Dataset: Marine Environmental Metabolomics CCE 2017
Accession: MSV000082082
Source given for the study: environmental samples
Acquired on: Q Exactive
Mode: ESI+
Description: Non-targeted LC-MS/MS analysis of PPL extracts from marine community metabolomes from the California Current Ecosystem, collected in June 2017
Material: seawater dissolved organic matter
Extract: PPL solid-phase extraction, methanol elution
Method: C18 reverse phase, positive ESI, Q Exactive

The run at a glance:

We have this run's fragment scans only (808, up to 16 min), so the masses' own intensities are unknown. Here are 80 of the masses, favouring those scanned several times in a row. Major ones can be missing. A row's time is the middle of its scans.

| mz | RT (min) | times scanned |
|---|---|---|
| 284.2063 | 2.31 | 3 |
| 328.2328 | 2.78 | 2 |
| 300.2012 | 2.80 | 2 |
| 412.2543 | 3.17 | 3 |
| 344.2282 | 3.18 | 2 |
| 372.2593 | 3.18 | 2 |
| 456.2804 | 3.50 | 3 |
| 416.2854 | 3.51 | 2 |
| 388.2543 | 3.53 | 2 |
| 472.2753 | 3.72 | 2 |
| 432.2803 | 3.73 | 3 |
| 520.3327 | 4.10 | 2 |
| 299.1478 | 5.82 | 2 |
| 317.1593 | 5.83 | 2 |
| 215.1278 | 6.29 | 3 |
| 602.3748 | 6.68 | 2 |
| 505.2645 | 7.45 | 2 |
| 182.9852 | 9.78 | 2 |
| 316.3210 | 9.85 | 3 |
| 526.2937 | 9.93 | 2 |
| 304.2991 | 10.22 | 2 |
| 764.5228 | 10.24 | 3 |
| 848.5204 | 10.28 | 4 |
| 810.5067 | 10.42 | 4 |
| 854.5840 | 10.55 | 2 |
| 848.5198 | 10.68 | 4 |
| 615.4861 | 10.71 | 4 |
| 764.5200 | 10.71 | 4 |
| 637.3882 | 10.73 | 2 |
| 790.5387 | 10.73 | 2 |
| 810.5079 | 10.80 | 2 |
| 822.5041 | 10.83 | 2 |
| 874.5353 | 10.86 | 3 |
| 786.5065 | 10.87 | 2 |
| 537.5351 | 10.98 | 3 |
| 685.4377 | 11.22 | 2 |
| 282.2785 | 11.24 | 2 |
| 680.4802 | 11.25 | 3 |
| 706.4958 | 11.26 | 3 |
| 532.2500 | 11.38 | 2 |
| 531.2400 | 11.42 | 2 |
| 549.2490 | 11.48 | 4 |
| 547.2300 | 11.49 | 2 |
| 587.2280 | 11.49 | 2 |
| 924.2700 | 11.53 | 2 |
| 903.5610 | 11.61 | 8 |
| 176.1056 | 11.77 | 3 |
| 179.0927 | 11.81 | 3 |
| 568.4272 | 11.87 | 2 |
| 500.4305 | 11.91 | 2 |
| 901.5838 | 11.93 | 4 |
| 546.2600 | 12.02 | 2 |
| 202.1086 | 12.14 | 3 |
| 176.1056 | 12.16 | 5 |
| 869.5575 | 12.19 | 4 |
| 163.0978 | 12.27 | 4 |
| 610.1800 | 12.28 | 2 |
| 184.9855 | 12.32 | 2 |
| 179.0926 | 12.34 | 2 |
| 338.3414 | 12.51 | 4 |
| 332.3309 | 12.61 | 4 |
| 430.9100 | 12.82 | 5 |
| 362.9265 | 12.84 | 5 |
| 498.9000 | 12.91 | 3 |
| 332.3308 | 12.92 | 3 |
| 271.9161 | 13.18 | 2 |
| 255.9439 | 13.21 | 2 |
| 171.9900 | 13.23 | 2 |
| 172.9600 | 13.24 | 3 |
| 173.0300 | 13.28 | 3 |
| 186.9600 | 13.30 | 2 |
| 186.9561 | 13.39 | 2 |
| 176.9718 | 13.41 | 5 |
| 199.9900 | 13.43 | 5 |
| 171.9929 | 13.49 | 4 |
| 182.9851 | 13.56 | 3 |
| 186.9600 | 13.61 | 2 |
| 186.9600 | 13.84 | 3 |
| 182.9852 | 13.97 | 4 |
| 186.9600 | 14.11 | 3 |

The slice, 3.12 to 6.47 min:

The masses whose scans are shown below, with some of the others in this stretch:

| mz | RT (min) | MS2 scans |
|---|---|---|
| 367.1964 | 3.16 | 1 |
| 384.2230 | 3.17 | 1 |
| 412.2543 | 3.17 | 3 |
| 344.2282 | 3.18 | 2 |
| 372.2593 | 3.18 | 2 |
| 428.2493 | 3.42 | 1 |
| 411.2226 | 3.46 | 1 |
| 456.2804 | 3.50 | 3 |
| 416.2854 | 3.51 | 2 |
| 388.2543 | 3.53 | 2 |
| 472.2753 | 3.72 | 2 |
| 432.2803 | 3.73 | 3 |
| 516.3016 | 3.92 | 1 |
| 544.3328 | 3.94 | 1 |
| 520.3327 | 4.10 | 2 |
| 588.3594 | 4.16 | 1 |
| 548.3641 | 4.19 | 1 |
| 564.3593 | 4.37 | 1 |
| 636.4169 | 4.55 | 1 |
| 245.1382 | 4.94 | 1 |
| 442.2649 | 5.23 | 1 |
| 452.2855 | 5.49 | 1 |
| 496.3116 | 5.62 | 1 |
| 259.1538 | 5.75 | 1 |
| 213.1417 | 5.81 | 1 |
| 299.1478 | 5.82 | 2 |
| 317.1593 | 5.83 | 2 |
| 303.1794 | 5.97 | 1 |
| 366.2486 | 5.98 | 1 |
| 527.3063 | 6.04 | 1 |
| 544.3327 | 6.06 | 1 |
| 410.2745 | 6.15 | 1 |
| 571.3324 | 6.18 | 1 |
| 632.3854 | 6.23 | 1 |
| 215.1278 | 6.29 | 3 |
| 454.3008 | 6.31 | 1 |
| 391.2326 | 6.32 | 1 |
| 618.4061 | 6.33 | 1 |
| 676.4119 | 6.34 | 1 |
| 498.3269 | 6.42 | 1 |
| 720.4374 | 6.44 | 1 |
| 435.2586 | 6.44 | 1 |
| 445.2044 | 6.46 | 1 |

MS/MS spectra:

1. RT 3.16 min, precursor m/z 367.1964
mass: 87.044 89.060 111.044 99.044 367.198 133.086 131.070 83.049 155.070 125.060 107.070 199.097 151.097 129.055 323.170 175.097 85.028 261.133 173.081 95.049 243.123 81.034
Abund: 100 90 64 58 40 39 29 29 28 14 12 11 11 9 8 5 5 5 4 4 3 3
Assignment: Likely formula C16H30O9 ([M+H]+, ion C16H31O9+).
Possible structures for C16H30O9 [M+H]+ (probability):
OCCOCCOCCOC=COC=COCCOCCOCCO 0.40
OCCOCCOCCOC1COC2C(OCCOCCO)COC12 (in silico) 0.06
something else 0.54
Peaks:
m/z 83.049 C5H7O+
m/z 85.028 C4H5O2+
m/z 87.044 C4H7O2+
m/z 89.060 C4H9O2+
m/z 95.049 C6H7O+
m/z 99.044 C5H7O2+
m/z 107.070 C4H11O3+
m/z 111.044 C6H7O2+
m/z 125.060 C7H9O2+
m/z 129.055 C6H9O3+
m/z 131.070 C6H11O3+
m/z 133.086 C6H13O3+
m/z 151.097 C6H15O4+
m/z 155.070 C8H11O3+
m/z 173.081 C8H13O4+ loss of C8H18O5
m/z 175.097 C8H15O4+ loss of C8H16O5
m/z 199.097 C10H15O4+
m/z 261.133 C12H21O6+ loss of C4H10O3
m/z 323.170 C14H27O8+ loss of C2H4O
m/z 367.198 C16H31O9+ precursor

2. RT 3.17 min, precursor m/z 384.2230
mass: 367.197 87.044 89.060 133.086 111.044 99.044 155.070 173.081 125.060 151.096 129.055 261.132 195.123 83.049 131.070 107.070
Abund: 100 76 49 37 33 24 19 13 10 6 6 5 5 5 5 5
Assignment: Appears at about the same time as scan 1, and together they fit one molecule, C16H30O9, as [M+H]+ there and [M+NH4]+ here. That would make the ion C16H34NO9+.
Possible structures for C16H30O9 [M+NH4]+ (probability):
OCCOCCOCCOC=COC=COCCOCCOCCO 0.26
something else 0.74
Peaks:
m/z 83.049 C5H7O+
m/z 87.044 C4H7O2+
m/z 89.060 C4H9O2+
m/z 99.044 C5H7O2+
m/z 107.070 C4H11O3+
m/z 111.044 C6H7O2+
m/z 125.060 C7H9O2+
m/z 129.055 C6H9O3+
m/z 131.070 C6H11O3+
m/z 133.086 C6H13O3+
m/z 151.096 C6H15O4+
m/z 155.070 C8H11O3+
m/z 173.081 C8H13O4+
m/z 195.123 C8H19O5+ loss of C8H15NO4
m/z 367.197 C16H31O9+ loss of NH3

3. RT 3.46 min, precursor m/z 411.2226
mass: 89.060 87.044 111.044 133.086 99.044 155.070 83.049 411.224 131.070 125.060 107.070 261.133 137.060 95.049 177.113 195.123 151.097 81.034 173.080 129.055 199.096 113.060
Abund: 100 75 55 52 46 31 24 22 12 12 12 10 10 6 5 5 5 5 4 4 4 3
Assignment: Likely formula C18H34O10 ([M+H]+, ion C18H35O10+).
Possible structures for C18H34O10 [M+H]+ (probability):
OCCOCCOCCOC1COC2C(OCCOCCOCCO)COC12 (in silico) 0.10
something else 0.90
Peaks:
m/z 81.034 C5H5O+
m/z 83.049 C5H7O+
m/z 87.044 C4H7O2+
m/z 89.060 C4H9O2+
m/z 95.049 C6H7O+
m/z 99.044 C5H7O2+
m/z 107.070 C4H11O3+
m/z 111.044 C6H7O2+
m/z 125.060 C7H9O2+
m/z 129.055 C6H9O3+
m/z 131.070 C6H11O3+
m/z 133.086 C6H13O3+
m/z 137.060 C8H9O2+
m/z 151.097 C6H15O4+
m/z 155.070 C8H11O3+
m/z 173.080 C8H13O4+
m/z 177.113 C8H17O4+
m/z 195.123 C8H19O5+
m/z 199.096 C10H15O4+
m/z 261.133 C12H21O6+ loss of C6H14O4
m/z 411.224 C18H35O10+ precursor

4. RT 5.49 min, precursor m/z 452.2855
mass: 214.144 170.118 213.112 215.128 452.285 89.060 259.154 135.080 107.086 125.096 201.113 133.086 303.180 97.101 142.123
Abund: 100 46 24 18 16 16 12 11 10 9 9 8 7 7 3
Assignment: Candidate ion formulas, none certain: C21H42NO9+ 0.85. Under C21H42NO9+: assigned product ions: 303.180 C15H27O6+, 259.154 C13H23O5+, 215.128 C11H19O4+, 214.144 C11H20NO3+, 213.112 C11H17O4+, 201.113 C10H17O4+, 170.118 C9H16NO2+, 135.080 C9H11O+, 133.086 C6H13O3+, 125.096 C8H13O+, 107.086 C8H11+, 97.101 C7H13+, 89.060 C4H9O2+. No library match.

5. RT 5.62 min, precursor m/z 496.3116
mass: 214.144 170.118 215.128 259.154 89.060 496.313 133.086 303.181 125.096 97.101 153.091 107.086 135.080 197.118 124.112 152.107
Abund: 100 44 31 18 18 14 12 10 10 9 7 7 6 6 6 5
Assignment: Likely formula C23H45NO10 ([M+H]+, ion C23H46NO10+).
Possible structures for C23H45NO10 [M+H]+ (probability):
NC(=O)CCCCCCCC(=O)OCCOCCOCCOCCOCCOCCOCCO (in silico) 0.13
something else 0.87
Peaks:
m/z 89.060 C4H9O2+
m/z 97.101 C7H13+
m/z 107.086 C8H11+
m/z 124.112 C8H14N+
m/z 125.096 C8H13O+
m/z 133.086 C6H13O3+
m/z 135.080 C9H11O+
m/z 152.107 C9H14NO+
m/z 153.091 C9H13O2+
m/z 170.118 C9H16NO2+
m/z 197.118 C11H17O3+
m/z 214.144 C11H20NO3+
m/z 215.128 C11H19O4+
m/z 259.154 C13H23O5+
m/z 303.181 C15H27O6+ loss of C8H19NO4
m/z 496.313 C23H46NO10+ precursor

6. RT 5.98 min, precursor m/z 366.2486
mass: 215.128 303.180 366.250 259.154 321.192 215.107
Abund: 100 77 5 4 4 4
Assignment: Candidate ion formulas, none certain: C17H36NO7+ 0.21. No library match.

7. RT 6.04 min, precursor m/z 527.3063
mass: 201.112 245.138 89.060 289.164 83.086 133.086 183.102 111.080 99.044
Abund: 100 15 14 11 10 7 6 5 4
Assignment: Likely O=C(CCCCCCC(=O)OCCOCCOCCOCCO)OCCOCCOCCOCCO (C24H46O12, [M+H]+).
Possible structures for C24H46O12 [M+H]+ (probability):
O=C(CCCCCCC(=O)OCCOCCOCCOCCO)OCCOCCOCCOCCO 0.74
something else 0.26
Peaks:
m/z 83.086 C6H11+
m/z 89.060 C4H9O2+ from *CCOCCO
m/z 99.044 C5H7O2+
m/z 111.080 C7H11O+
m/z 133.086 C6H13O3+ from *CCOCCOCCO
m/z 183.102 C10H15O3+
m/z 201.112 C10H17O4+
m/z 245.138 C12H21O5+
m/z 289.164 C14H25O6+

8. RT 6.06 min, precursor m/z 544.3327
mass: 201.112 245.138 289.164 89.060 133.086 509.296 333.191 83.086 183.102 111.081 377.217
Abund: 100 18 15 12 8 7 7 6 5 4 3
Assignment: Comes out with scan 7, and together they fit one molecule, C24H46O12, as [M+H]+ there and [M+NH4]+ here. Tentatively O=C(CCCCCCC(=O)OCCOCCOCCOCCO)OCCOCCOCCOCCO (C24H46O12, [M+NH4]+). Likely class: Fatty Acyls.
Possible structures for C24H46O12 [M+NH4]+ (probability):
O=C(CCCCCCC(=O)OCCOCCOCCOCCO)OCCOCCOCCOCCO 0.62
something else 0.38
Peaks:
m/z 83.086 C6H11+
m/z 89.060 C4H9O2+
m/z 133.086 C6H13O3+
m/z 183.102 C10H15O3+
m/z 201.112 C10H17O4+
m/z 245.138 C12H21O5+
m/z 289.164 C14H25O6+
m/z 509.296 C24H45O11+ loss of H2O + NH3

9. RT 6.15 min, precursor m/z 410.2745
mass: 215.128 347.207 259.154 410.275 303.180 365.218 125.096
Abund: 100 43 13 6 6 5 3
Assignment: Likely formula C19H36O8 ([M+NH4]+, ion C19H40NO8+).
Peaks:
m/z 215.128 C11H19O4+
m/z 347.207 C17H31O7+
m/z 365.218 C17H33O8+ loss of C2H7N
m/z 410.275 C19H40NO8+ precursor

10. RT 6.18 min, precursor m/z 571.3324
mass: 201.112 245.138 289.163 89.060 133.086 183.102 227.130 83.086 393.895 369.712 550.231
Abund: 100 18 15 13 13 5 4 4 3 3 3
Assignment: Likely formula C26H50O13 ([M+H]+, ion C26H51O13+). Likely class: Organooxygen compounds.
Peaks:
m/z 89.060 C4H9O2+
m/z 133.086 C6H13O3+
m/z 183.102 C10H15O3+
m/z 201.112 C10H17O4+
m/z 245.138 C12H21O5+

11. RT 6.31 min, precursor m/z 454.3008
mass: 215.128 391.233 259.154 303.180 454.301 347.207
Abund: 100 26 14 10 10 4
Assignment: Likely formula C21H40O9 ([M+NH4]+, ion C21H44NO9+).
Peaks:
m/z 215.128 C11H19O4+
m/z 391.233 C19H35O8+
m/z 454.301 C21H44NO9+ precursor

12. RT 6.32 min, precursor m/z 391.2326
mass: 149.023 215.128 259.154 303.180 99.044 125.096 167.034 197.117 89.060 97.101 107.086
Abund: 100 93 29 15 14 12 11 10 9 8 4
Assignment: The ion is C19H35O8+.
Peaks:
m/z 89.060 C4H9O2+
m/z 97.101 C7H13+
m/z 99.044 C5H7O2+
m/z 107.086 C8H11+
m/z 125.096 C8H13O+
m/z 149.023 C8H5O3+
m/z 167.034 C8H7O4+
m/z 197.117 C11H17O3+ loss of C8H18O5
m/z 215.128 C11H19O4+ loss of C8H16O4
m/z 259.154 C13H23O5+ loss of C6H12O3
m/z 303.180 C15H27O6+ loss of C4H8O2

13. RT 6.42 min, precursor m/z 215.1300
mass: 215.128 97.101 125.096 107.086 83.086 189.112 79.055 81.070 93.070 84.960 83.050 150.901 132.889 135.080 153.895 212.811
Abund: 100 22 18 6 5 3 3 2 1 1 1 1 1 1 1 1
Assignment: Small ions: 107.086 C8H11+, 97.101 C7H13+, 93.070 C7H9+, 83.086 C6H11+, 83.050 C5H7O+, 81.070 C6H9+, 79.055 C6H7+. No confident formula. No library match.

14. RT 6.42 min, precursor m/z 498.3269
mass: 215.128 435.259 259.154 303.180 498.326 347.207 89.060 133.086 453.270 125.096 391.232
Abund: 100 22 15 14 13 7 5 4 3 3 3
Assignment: Likely formula C23H44O10 ([M+NH4]+, ion C23H48NO10+).
Peaks:
m/z 89.060 C4H9O2+
m/z 133.086 C6H13O3+
m/z 215.128 C11H19O4+
m/z 259.154 C13H23O5+
m/z 435.259 C21H39O9+
m/z 498.326 C23H48NO10+ precursor

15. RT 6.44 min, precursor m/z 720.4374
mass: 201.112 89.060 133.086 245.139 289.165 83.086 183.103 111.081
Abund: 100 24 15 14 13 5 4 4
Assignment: Likely formula C32H62O16 ([M+NH4]+, ion C32H66NO16+).
Possible structures for C32H62O16 [M+NH4]+ (probability):
O=C(CCCCCCC(=O)OCCOCCOCCOCCOCCOCCO)OCCOCCOCCOCCOCCOCCO (in silico) 0.08
O=C(O)CCCCCCC(=O)OCCOCCOCCOCCOCCOCCOCCOCCOCCOCCOCCOCCO (in silico) 0.08
something else 0.84
Peaks:
m/z 83.086 C6H11+
m/z 89.060 C4H9O2+
m/z 133.086 C6H13O3+
m/z 183.103 C10H15O3+
m/z 201.112 C10H17O4+
m/z 245.139 C12H21O5+
m/z 289.165 C14H25O6+

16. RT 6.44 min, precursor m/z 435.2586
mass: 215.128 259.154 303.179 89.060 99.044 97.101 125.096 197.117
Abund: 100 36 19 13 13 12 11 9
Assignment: The ion is C21H39O9+.
Peaks:
m/z 89.060 C4H9O2+
m/z 97.101 C7H13+
m/z 99.044 C5H7O2+
m/z 125.096 C8H13O+
m/z 197.117 C11H17O3+
m/z 215.128 C11H19O4+
m/z 259.154 C13H23O5+ loss of C8H16O4
m/z 303.179 C15H27O6+ loss of C6H12O3

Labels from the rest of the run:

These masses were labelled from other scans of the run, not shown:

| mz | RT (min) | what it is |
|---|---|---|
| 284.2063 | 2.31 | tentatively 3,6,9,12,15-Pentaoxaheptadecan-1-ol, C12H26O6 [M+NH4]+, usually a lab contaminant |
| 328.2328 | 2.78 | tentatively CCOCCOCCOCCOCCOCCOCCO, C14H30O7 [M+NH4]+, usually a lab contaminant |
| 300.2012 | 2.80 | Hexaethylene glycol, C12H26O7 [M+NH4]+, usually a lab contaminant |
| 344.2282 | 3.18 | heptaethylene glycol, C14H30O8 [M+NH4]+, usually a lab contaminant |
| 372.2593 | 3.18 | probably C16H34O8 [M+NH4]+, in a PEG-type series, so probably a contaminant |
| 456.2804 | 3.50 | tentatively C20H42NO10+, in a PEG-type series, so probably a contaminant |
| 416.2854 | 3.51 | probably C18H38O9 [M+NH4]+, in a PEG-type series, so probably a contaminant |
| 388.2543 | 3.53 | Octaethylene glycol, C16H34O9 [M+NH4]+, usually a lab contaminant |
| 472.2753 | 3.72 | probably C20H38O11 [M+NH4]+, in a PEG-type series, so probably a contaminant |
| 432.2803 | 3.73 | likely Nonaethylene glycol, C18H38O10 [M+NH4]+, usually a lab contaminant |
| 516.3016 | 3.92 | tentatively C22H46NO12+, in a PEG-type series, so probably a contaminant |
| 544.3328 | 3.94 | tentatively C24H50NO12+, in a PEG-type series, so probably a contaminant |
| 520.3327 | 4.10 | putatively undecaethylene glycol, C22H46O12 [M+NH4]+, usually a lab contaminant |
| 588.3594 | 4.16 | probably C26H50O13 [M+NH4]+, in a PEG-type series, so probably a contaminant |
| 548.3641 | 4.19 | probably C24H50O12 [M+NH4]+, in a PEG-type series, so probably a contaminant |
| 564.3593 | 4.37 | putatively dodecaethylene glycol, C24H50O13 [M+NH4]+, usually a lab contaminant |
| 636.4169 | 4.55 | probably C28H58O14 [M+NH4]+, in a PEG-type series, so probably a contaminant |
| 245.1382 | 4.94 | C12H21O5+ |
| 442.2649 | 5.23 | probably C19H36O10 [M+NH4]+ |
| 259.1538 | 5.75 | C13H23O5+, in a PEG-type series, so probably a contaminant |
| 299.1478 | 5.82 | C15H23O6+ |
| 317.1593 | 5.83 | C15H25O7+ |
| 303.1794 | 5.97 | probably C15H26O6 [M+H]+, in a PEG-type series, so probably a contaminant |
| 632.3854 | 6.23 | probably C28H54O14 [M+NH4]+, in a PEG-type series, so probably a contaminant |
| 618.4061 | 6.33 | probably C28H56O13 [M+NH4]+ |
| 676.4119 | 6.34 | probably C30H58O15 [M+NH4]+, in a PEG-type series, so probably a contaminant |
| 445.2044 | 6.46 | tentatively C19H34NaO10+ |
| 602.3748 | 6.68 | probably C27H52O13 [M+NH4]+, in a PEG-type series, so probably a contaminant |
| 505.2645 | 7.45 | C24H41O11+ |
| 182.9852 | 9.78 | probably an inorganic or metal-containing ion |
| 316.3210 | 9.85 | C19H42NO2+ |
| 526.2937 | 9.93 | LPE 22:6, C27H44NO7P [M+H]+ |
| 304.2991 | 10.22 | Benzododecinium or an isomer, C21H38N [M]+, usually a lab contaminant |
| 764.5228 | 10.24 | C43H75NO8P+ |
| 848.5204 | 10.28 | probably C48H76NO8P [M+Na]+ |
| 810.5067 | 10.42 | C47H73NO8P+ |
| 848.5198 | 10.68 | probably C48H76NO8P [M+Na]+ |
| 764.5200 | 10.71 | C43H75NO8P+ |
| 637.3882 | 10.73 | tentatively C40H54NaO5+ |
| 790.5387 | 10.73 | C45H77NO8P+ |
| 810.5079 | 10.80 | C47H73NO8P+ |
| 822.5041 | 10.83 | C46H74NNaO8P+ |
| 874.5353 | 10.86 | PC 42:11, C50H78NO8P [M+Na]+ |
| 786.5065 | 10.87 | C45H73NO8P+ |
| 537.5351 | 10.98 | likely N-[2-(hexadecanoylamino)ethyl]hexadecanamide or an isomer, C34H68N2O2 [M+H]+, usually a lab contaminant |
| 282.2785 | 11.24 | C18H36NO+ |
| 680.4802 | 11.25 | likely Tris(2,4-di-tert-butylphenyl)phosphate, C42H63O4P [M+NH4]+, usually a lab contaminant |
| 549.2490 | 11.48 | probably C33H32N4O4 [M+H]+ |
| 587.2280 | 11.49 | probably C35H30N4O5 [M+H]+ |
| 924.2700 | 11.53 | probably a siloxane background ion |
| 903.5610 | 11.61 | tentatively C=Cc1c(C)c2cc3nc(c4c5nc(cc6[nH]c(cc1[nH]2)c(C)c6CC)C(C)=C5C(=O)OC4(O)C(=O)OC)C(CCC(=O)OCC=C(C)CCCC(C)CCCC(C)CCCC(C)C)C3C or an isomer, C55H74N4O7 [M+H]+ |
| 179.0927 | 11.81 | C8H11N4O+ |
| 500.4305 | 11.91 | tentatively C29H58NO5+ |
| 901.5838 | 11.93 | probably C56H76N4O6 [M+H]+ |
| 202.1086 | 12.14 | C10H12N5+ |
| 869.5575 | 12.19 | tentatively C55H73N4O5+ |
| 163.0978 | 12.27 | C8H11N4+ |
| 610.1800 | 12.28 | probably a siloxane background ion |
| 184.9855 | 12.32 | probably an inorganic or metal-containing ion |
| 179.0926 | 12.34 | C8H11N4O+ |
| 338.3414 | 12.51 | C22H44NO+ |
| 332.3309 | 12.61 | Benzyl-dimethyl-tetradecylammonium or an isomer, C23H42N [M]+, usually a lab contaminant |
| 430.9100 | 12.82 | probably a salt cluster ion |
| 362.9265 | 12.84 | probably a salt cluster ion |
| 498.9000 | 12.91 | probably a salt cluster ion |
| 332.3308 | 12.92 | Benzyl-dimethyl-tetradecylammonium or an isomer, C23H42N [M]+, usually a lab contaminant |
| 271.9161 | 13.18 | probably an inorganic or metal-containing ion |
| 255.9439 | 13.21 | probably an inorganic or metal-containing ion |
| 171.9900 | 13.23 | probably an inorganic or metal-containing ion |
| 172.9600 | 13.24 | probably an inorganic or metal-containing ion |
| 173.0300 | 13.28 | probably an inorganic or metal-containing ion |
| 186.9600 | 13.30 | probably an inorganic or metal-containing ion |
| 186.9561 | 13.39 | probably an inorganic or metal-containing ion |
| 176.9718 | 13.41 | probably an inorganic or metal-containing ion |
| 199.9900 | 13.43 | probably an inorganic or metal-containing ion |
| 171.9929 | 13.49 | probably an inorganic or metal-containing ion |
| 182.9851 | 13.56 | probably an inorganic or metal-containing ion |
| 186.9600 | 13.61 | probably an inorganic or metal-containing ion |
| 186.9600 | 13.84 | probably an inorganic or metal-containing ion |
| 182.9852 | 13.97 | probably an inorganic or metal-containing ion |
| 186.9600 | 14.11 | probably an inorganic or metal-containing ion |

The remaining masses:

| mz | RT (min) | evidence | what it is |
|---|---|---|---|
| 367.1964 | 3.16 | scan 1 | probably C16H30O9 [M+H]+ |
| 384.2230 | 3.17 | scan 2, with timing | probably [M+NH4]+ of the molecule that gives 367.1964 (C16H30O9) |
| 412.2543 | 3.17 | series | likely an ethoxylated polymer, one of a series 44.026 Da apart in neutral mass |
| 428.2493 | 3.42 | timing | probably [M+NH4]+ of the molecule that gives 411.2226 (C18H34O10) |
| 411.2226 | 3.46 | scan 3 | probably C18H34O10 [M+H]+ |
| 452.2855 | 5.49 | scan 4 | unknown |
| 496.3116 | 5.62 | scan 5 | probably C23H45NO10 [M+H]+ |
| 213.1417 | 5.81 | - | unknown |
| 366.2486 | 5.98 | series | likely an ethoxylated polymer, one of a series 44.026 Da apart in neutral mass |
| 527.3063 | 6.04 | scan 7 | likely O=C(CCCCCCC(=O)OCCOCCOCCOCCO)OCCOCCOCCOCCO, C24H46O12 [M+H]+, usually a lab contaminant |
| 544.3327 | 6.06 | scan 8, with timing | probably [M+NH4]+ of the molecule that gives 527.3063 (likely O=C(CCCCCCC(=O)OCCOCCOCCOCCO)OCCOCCOCCOCCO), usually a lab contaminant |
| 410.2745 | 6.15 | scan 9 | probably C19H36O8 [M+NH4]+, in a PEG-type series, so probably a contaminant |
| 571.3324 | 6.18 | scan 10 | probably C26H50O13 [M+H]+ |
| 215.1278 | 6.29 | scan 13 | unknown |
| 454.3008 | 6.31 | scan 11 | probably C21H40O9 [M+NH4]+, in a PEG-type series, so probably a contaminant |
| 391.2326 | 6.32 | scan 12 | C19H35O8+, in a PEG-type series, so probably a contaminant |
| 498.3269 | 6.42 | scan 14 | probably C23H44O10 [M+NH4]+, in a PEG-type series, so probably a contaminant |
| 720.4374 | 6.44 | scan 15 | probably C32H62O16 [M+NH4]+, in a PEG-type series, so probably a contaminant |
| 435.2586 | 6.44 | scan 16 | C21H39O9+, in a PEG-type series, so probably a contaminant |
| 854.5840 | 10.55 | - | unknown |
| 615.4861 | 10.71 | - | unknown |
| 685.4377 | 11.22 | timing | probably [M+Na]+ of the molecule that gives 680.4802 (likely Tris(2,4-di-tert-butylphenyl)phosphate), usually a lab contaminant |
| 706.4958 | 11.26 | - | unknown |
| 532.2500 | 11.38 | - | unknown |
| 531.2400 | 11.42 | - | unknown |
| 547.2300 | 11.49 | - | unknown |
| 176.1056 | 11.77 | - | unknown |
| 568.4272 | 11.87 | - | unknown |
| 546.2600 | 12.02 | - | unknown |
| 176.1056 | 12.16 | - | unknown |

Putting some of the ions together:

- At 3.16 min, 2 masses probably come from one molecule, C16H30O9: 367.1964 [M+H]+ and 384.2230 [M+NH4]+.
- At 3.46 min, 2 masses probably come from one molecule, C18H34O10: 411.2226 [M+H]+ and 428.2493 [M+NH4]+.
- At 6.04 min, 2 masses probably come from one molecule, likely O=C(CCCCCCC(=O)OCCOCCOCCOCCO)OCCOCCOCCOCCO (C24H46O12), usually a lab contaminant: 527.3063 [M+H]+ and 544.3327 [M+NH4]+.
- At 11.25 min, 2 masses probably come from one molecule, likely Tris(2,4-di-tert-butylphenyl)phosphate (C42H63O4P), usually a lab contaminant: 680.4802 [M+NH4]+ and 685.4377 [M+Na]+.